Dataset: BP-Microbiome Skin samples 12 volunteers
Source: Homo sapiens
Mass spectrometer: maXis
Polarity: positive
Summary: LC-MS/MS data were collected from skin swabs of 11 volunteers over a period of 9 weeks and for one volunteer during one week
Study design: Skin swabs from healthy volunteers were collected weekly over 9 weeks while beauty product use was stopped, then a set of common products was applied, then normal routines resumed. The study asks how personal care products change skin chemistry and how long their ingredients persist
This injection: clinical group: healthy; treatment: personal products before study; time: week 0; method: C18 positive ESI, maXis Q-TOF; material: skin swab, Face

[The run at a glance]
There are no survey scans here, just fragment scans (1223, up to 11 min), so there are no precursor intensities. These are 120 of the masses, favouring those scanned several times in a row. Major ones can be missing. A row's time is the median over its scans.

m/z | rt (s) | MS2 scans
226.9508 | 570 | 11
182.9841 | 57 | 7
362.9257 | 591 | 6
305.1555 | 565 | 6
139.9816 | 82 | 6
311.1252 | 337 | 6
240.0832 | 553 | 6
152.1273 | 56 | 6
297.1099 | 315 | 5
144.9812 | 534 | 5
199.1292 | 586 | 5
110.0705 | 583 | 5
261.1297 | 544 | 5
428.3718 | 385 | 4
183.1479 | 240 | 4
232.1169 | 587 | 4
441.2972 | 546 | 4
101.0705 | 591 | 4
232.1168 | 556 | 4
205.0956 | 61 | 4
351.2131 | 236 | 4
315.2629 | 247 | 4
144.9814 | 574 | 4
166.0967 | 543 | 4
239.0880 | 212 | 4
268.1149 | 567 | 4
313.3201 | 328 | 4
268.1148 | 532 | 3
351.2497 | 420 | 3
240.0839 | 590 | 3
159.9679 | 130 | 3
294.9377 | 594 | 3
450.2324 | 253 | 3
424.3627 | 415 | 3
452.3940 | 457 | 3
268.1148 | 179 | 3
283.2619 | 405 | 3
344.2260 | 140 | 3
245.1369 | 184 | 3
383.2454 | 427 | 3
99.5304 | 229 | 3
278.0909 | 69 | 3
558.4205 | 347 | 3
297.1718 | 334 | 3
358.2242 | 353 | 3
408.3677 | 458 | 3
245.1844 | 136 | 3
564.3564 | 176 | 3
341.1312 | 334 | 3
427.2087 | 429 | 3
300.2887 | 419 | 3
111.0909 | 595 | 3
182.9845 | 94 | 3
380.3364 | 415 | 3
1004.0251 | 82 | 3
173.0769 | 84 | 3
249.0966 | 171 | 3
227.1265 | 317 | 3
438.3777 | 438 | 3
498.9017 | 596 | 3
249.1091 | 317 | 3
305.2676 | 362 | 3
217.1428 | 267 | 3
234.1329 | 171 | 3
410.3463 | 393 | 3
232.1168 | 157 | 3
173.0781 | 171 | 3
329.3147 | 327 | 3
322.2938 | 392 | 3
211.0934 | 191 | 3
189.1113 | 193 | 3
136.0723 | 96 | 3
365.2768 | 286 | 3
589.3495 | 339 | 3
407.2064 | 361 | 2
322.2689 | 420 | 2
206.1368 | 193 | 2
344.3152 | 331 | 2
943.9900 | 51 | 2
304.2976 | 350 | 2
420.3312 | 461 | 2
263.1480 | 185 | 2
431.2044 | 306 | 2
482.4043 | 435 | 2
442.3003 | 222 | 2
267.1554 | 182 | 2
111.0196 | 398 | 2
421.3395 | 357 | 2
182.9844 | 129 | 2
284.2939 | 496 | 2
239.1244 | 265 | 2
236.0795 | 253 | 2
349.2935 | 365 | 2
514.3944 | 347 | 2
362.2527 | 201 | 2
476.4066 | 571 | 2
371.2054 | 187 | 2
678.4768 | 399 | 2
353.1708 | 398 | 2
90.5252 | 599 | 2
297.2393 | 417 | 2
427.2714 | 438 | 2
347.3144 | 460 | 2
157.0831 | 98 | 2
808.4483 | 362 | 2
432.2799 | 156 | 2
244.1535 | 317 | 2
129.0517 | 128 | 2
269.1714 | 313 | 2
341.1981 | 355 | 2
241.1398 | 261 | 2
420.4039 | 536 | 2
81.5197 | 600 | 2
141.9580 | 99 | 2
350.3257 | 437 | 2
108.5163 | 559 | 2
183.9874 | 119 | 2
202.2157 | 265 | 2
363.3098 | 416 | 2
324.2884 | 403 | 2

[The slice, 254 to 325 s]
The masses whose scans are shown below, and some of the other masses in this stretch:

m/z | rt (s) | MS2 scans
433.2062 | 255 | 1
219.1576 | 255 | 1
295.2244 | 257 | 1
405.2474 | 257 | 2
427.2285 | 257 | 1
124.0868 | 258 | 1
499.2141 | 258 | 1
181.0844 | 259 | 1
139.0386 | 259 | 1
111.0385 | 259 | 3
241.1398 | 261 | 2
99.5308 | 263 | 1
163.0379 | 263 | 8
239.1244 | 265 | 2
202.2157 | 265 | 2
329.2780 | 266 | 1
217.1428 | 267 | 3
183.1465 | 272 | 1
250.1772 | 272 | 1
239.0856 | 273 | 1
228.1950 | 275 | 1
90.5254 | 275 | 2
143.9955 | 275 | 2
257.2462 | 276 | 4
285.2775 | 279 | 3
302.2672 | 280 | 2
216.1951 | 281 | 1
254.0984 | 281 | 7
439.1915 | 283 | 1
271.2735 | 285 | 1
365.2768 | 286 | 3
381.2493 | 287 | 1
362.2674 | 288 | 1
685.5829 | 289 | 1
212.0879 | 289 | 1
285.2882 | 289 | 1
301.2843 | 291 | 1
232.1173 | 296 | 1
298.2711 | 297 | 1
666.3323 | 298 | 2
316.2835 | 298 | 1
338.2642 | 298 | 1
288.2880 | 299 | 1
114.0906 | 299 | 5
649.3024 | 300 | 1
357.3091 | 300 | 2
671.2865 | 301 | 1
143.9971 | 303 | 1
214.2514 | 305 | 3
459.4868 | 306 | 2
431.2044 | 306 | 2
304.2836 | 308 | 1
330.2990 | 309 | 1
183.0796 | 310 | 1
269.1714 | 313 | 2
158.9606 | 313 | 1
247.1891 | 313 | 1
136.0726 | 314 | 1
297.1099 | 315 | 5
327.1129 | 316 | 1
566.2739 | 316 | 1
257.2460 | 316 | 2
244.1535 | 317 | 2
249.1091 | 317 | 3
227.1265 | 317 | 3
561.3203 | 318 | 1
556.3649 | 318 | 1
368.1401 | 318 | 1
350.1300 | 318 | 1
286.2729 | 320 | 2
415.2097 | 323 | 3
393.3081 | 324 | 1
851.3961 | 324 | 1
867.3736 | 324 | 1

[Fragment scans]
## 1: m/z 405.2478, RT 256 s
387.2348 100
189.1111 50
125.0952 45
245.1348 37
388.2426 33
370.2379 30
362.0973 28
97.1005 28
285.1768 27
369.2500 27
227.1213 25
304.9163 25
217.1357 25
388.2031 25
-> Ion formula probably C21H35F2O5+. A better scan would help confirm this.

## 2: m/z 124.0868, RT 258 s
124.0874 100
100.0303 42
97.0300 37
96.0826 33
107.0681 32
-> Ion formula probably C6H10N3+. Much of the strong signal is not assigned to this ion.

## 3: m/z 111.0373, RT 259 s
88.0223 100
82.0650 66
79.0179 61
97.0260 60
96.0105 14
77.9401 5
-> Formula: undetermined. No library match.

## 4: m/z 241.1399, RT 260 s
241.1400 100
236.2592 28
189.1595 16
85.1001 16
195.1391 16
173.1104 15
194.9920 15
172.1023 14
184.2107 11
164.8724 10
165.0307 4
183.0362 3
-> Ion formula probably C11H22NaO4+. This ion alone may not settle the call.

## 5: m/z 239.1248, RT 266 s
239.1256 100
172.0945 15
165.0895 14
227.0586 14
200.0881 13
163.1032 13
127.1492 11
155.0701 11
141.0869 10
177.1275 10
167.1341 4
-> The ion is C11H20NaO4+. This ion alone may not settle the call.

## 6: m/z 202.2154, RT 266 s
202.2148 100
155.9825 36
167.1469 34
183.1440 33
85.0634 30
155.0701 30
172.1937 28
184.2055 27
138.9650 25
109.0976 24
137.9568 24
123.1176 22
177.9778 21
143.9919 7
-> Losses from the precursor: H2O to 184.2055. Formula: undetermined. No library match.

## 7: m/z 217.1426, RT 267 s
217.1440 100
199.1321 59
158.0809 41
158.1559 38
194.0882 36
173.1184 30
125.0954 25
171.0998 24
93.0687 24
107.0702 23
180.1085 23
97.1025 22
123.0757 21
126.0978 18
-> The ion is C11H21O4+. A better scan would help confirm this.

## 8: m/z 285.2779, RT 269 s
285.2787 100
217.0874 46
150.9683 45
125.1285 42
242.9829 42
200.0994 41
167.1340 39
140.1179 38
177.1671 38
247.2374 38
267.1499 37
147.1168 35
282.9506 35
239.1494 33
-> Ion formula probably C18H37O2+. A better scan would help confirm this. Much of the strong signal is not assigned to this ion.

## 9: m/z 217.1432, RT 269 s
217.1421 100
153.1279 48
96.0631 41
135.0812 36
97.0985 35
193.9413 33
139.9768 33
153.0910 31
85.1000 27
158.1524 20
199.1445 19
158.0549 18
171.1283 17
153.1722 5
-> The ion is C11H21O4+. A better scan would help confirm this.

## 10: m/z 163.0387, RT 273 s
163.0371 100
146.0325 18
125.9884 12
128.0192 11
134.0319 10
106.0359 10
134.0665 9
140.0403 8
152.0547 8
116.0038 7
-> Ion formula probably C9H7O3+. A better scan would help confirm this.

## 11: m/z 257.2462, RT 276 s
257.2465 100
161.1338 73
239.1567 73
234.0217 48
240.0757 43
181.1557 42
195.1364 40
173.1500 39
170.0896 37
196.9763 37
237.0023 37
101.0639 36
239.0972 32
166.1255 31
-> Ion formula probably C16H33O2+. A better scan would help confirm this. Much of the strong signal is not assigned to this ion.

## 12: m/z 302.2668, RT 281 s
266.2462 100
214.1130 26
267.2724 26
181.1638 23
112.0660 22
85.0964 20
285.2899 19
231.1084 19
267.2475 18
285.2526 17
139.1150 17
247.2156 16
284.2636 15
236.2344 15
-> Ion formula probably C17H36NO3+. A better scan would help confirm this. Much of the strong signal is not assigned to this ion.

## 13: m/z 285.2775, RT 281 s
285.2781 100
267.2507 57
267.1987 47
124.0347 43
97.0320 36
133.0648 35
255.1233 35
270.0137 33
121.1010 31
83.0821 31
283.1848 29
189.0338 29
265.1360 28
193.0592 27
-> Ion formula probably C18H37O2+. A better scan would help confirm this. Much of the strong signal is not assigned to this ion.

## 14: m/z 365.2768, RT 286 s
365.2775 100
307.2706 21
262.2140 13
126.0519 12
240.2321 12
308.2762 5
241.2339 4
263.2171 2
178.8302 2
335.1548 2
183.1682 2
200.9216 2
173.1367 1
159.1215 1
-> Lauramidopropyl betaine, CCCCCCCCCCCC(=O)NCCC[N+](C)(C)CC(=O)[O-] or a close isomer (C19H38N2O3, [M+Na]+). A better scan would help confirm this.
Assigned peaks: 365.2775 = C19H38N2NaO3+ (precursor); 307.2706 = C17H36N2NaO+ loss of C2H2O2; 240.2321 = C15H30NO+; 126.0519 = C4H9NNaO2+

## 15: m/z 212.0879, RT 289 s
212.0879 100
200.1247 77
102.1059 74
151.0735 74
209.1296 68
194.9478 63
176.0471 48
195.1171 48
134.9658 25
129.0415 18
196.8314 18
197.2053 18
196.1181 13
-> Ion formula probably C8H15NNaO4+. This ion alone may not settle the call.

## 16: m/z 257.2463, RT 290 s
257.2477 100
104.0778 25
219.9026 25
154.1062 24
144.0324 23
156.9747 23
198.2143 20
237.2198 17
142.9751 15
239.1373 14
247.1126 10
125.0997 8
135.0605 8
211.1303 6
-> Ion formula probably C16H33O2+. A better scan would help confirm this. Much of the strong signal is not assigned to this ion.

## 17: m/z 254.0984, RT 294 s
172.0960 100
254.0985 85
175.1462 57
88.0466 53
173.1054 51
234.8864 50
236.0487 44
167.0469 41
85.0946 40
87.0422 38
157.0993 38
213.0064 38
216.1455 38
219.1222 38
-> Formula: undetermined. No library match.

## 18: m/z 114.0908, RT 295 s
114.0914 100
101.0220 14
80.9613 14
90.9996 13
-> Ion formula probably C6H12NO+.

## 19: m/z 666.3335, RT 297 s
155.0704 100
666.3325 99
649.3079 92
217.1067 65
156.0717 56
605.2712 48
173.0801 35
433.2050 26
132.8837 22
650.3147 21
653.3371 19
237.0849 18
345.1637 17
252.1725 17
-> The ion is C30H52NO15+. Likely class: Carboxylic acids and derivatives. A better scan would help confirm this.
Assigned peaks: 666.3325 = C30H52NO15+ (precursor); 649.3079 = C30H49O15+ loss of NH3; 433.2050 = C20H33O10+; 345.1637 = C27H21+; 217.1067 = C10H17O5+; 173.0801 = C8H13O4+; 155.0704 = C8H11O3+

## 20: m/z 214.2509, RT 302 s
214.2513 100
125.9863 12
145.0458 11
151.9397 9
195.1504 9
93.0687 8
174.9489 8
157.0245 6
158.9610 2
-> Ion formula probably C14H32N+. A better scan would help confirm this.

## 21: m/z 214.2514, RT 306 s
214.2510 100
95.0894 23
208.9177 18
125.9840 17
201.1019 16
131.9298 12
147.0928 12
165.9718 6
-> Ion formula probably C14H32N+. A better scan would help confirm this.

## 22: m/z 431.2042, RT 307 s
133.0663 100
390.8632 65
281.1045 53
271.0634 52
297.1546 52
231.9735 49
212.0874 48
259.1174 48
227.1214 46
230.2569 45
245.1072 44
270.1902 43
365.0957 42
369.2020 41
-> Ion formula probably C24H31O7+. A better scan would help confirm this. Much of the strong signal is not assigned to this ion.

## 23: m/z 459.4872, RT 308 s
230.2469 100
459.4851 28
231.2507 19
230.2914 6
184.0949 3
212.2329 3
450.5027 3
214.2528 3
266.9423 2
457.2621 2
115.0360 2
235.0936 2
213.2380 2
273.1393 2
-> Ion formula probably C28H63N2O2+. A better scan would help confirm this.
Assigned peaks: 459.4851 = C28H63N2O2+ (precursor); 230.2469 = C14H32NO+

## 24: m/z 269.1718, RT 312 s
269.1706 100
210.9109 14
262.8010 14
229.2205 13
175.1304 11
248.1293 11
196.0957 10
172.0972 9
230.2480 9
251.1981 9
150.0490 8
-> The ion is C13H26NaO4+. This ion alone may not settle the call.

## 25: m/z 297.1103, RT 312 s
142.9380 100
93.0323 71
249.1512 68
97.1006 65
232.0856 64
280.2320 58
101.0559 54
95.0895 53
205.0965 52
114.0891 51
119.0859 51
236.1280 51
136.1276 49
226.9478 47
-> Low-mass fragments fit 119.0859 C9H11+, 97.1006 C7H13+. Formula: undetermined. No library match.

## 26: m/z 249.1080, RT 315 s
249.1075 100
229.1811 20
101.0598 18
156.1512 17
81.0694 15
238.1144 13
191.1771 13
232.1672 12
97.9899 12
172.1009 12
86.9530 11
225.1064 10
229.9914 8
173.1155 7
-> Ion formula probably C12H18NaO4+. This ion alone may not settle the call.

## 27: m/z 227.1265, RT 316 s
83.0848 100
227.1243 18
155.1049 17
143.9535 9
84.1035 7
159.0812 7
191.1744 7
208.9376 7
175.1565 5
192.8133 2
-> C12H19O4+; most likely C12H18O4 as [M+H]+. No structure assigned. A better scan would help confirm this.
Assigned peaks: 159.0812 = C11H11O+; 83.0848 = C6H11+
Ranked candidates for C12H18O4 [M+H]+: 1,6-Bis(acryloyloxy)hexane, C=CC(=O)OCCCCCCOC(=O)C=C: 0.11; (3-methyl-5-prop-2-enoyloxypentyl) prop-2-enoate, C=CC(=O)OCCC(C)CCOC(=O)C=C: 0.05; none of these: 0.84

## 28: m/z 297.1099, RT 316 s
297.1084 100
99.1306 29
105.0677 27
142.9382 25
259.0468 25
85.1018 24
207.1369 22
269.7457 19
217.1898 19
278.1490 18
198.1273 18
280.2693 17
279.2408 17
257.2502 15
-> Low-mass fragments fit 85.1018 C6H13+. Formula: undetermined. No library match.

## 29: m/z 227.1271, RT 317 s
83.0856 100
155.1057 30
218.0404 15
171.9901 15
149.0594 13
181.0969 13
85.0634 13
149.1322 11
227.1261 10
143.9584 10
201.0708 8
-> Ion formula probably C12H19O4+.
Assigned peaks: 227.1261 = C12H19O4+ (precursor); 155.1057 = C9H15O2+ loss of C3H4O2; 149.1322 = C11H17+ loss of CH2O4; 149.0594 = C9H9O2+; 85.0634 = C5H9O+; 83.0856 = C6H11+
Ranked candidates for C12H18O4 [M+H]+: 1,6-Bis(acryloyloxy)hexane, C=CC(=O)OCCCCCCOC(=O)C=C: 0.20; (3-methyl-5-prop-2-enoyloxypentyl) prop-2-enoate, C=CC(=O)OCCC(C)CCOC(=O)C=C: 0.03; none of these: 0.77

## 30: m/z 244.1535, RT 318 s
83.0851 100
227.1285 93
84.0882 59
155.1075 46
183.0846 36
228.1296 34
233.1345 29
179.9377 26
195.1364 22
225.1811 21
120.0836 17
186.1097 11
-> Comes out with scan 27, and together they fit one molecule, C12H18O4, as [M+H]+ there and [M+NH4]+ here. The ion is then C12H22NO4+.

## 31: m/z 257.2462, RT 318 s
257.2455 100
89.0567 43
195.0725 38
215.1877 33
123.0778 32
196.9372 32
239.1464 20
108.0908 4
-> Ion formula probably C16H33O2+. A better scan would help confirm this. Much of the strong signal is not assigned to this ion.

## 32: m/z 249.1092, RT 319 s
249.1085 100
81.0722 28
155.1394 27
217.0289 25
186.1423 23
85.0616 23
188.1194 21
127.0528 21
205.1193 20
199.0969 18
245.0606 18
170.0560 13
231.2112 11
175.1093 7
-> Appears at about the same time as scan 27, and together they fit one molecule, C12H18O4, as [M+H]+ there and [M+Na]+ here. So this ion is probably C12H18NaO4+.

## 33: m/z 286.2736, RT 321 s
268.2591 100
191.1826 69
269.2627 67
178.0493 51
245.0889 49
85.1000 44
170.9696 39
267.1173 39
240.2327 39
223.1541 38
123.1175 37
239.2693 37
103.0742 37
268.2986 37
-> Ion formula probably C17H36NO2+. Much of the strong signal is not assigned to this ion.

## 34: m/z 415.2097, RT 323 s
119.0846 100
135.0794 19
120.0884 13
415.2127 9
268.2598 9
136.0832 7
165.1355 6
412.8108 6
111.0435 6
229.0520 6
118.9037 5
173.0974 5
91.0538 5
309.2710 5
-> C24H31O6+; most likely C24H30O6 as [M+H]+. No structure assigned. A better scan would help confirm this.
Assigned peaks: 415.2127 = C24H31O6+ (precursor); 173.0974 = C12H13O+; 135.0794 = C9H11O+; 119.0846 = C9H11+; 111.0435 = C6H7O2+; 91.0538 = C7H7+

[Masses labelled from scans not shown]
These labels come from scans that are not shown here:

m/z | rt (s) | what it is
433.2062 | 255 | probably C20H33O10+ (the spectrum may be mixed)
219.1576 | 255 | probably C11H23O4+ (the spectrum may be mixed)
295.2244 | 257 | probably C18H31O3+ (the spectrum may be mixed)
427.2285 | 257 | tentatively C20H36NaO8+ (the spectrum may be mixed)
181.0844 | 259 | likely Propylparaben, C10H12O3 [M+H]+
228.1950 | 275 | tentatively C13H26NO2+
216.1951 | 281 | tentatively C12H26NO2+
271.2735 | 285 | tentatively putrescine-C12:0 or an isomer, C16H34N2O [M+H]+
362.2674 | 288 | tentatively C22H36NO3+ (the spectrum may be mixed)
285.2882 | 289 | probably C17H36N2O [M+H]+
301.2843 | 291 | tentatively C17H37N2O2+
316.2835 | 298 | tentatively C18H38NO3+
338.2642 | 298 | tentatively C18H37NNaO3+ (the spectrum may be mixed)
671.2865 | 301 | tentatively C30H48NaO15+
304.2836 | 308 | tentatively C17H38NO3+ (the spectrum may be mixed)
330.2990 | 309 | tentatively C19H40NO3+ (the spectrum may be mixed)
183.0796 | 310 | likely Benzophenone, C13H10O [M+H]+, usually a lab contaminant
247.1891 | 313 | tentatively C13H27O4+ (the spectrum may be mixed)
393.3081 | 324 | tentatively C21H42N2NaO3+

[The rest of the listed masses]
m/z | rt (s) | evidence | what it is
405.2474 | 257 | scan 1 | tentatively C21H35F2O5+
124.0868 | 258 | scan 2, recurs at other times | tentatively C6H10N3+ (the spectrum may be mixed) (perhaps background, or a peak's tail)
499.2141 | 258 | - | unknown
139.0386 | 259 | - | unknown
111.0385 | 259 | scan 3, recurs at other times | unknown (perhaps background, or a peak's tail)
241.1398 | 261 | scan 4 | tentatively C11H22NaO4+
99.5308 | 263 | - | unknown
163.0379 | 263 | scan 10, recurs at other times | tentatively C9H7O3+ (perhaps background, or a peak's tail)
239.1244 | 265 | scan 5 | probably C11H20NaO4+
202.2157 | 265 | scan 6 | unknown
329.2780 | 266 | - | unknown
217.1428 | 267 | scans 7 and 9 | probably C11H21O4+
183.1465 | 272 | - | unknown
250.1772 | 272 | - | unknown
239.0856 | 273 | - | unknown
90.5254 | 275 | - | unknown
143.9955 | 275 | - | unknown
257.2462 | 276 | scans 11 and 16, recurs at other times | tentatively C16H33O2+ (the spectrum may be mixed) (perhaps background, or a peak's tail)
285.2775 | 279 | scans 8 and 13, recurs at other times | tentatively C18H37O2+ (the spectrum may be mixed) (perhaps background, or a peak's tail)
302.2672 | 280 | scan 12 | tentatively C17H36NO3+ (the spectrum may be mixed)
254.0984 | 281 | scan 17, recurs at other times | unknown (perhaps background, or a peak's tail)
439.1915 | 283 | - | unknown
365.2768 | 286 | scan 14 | likely Lauramidopropyl betaine or an isomer, C19H38N2O3 [M+Na]+, usually a lab contaminant
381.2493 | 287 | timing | probably [M+K]+ of the molecule that gives 365.2768 (likely Lauramidopropyl betaine or an isomer), usually a lab contaminant
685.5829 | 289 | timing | probably [2M+H]+ of the molecule that gives 365.2768 (likely Lauramidopropyl betaine or an isomer), usually a lab contaminant
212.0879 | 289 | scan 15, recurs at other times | tentatively C8H15NNaO4+ (perhaps background, or a peak's tail)
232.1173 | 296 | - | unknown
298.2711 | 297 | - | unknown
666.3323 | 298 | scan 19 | probably C30H52NO15+
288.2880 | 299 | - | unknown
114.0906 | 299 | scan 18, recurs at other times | tentatively C6H12NO+ (perhaps background, or a peak's tail)
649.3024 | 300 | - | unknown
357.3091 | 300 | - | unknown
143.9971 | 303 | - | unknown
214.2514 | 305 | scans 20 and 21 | tentatively C14H32N+
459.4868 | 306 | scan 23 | tentatively C28H63N2O2+
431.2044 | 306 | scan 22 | tentatively C24H31O7+ (the spectrum may be mixed)
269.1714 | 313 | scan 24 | probably C13H26NaO4+
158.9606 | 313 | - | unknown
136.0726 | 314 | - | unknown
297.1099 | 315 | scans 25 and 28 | unknown
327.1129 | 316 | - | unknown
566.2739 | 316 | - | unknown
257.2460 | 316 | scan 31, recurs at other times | tentatively C16H33O2+ (the spectrum may be mixed) (perhaps background, or a peak's tail)
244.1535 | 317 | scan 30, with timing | probably [M+NH4]+ of the molecule that gives 227.1265 (C12H18O4)
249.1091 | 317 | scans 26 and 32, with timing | probably [M+Na]+ of the molecule that gives 227.1265 (C12H18O4)
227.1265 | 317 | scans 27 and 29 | probably C12H18O4 [M+H]+
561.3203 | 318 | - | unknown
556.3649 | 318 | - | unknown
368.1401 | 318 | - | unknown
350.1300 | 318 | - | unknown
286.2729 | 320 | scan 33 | tentatively C17H36NO2+ (the spectrum may be mixed)
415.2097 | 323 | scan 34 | probably C24H30O6 [M+H]+
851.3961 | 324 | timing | probably [2M+Na]+ of the molecule that gives 415.2097 (C24H30O6)
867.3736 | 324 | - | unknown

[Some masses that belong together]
- At 286 s, 3 masses probably come from one molecule, likely Lauramidopropyl betaine or an isomer (C19H38N2O3), usually a lab contaminant: 365.2768 [M+Na]+, 381.2493 [M+K]+ and 685.5829 [2M+H]+.
- At 317 s, 3 masses probably come from one molecule, C12H18O4: 227.1265 [M+H]+, 249.1091 [M+Na]+ and 244.1535 [M+NH4]+.
- At 323 s, 2 masses probably come from one molecule, C24H30O6: 415.2097 [M+H]+ and 851.3961 [2M+Na]+.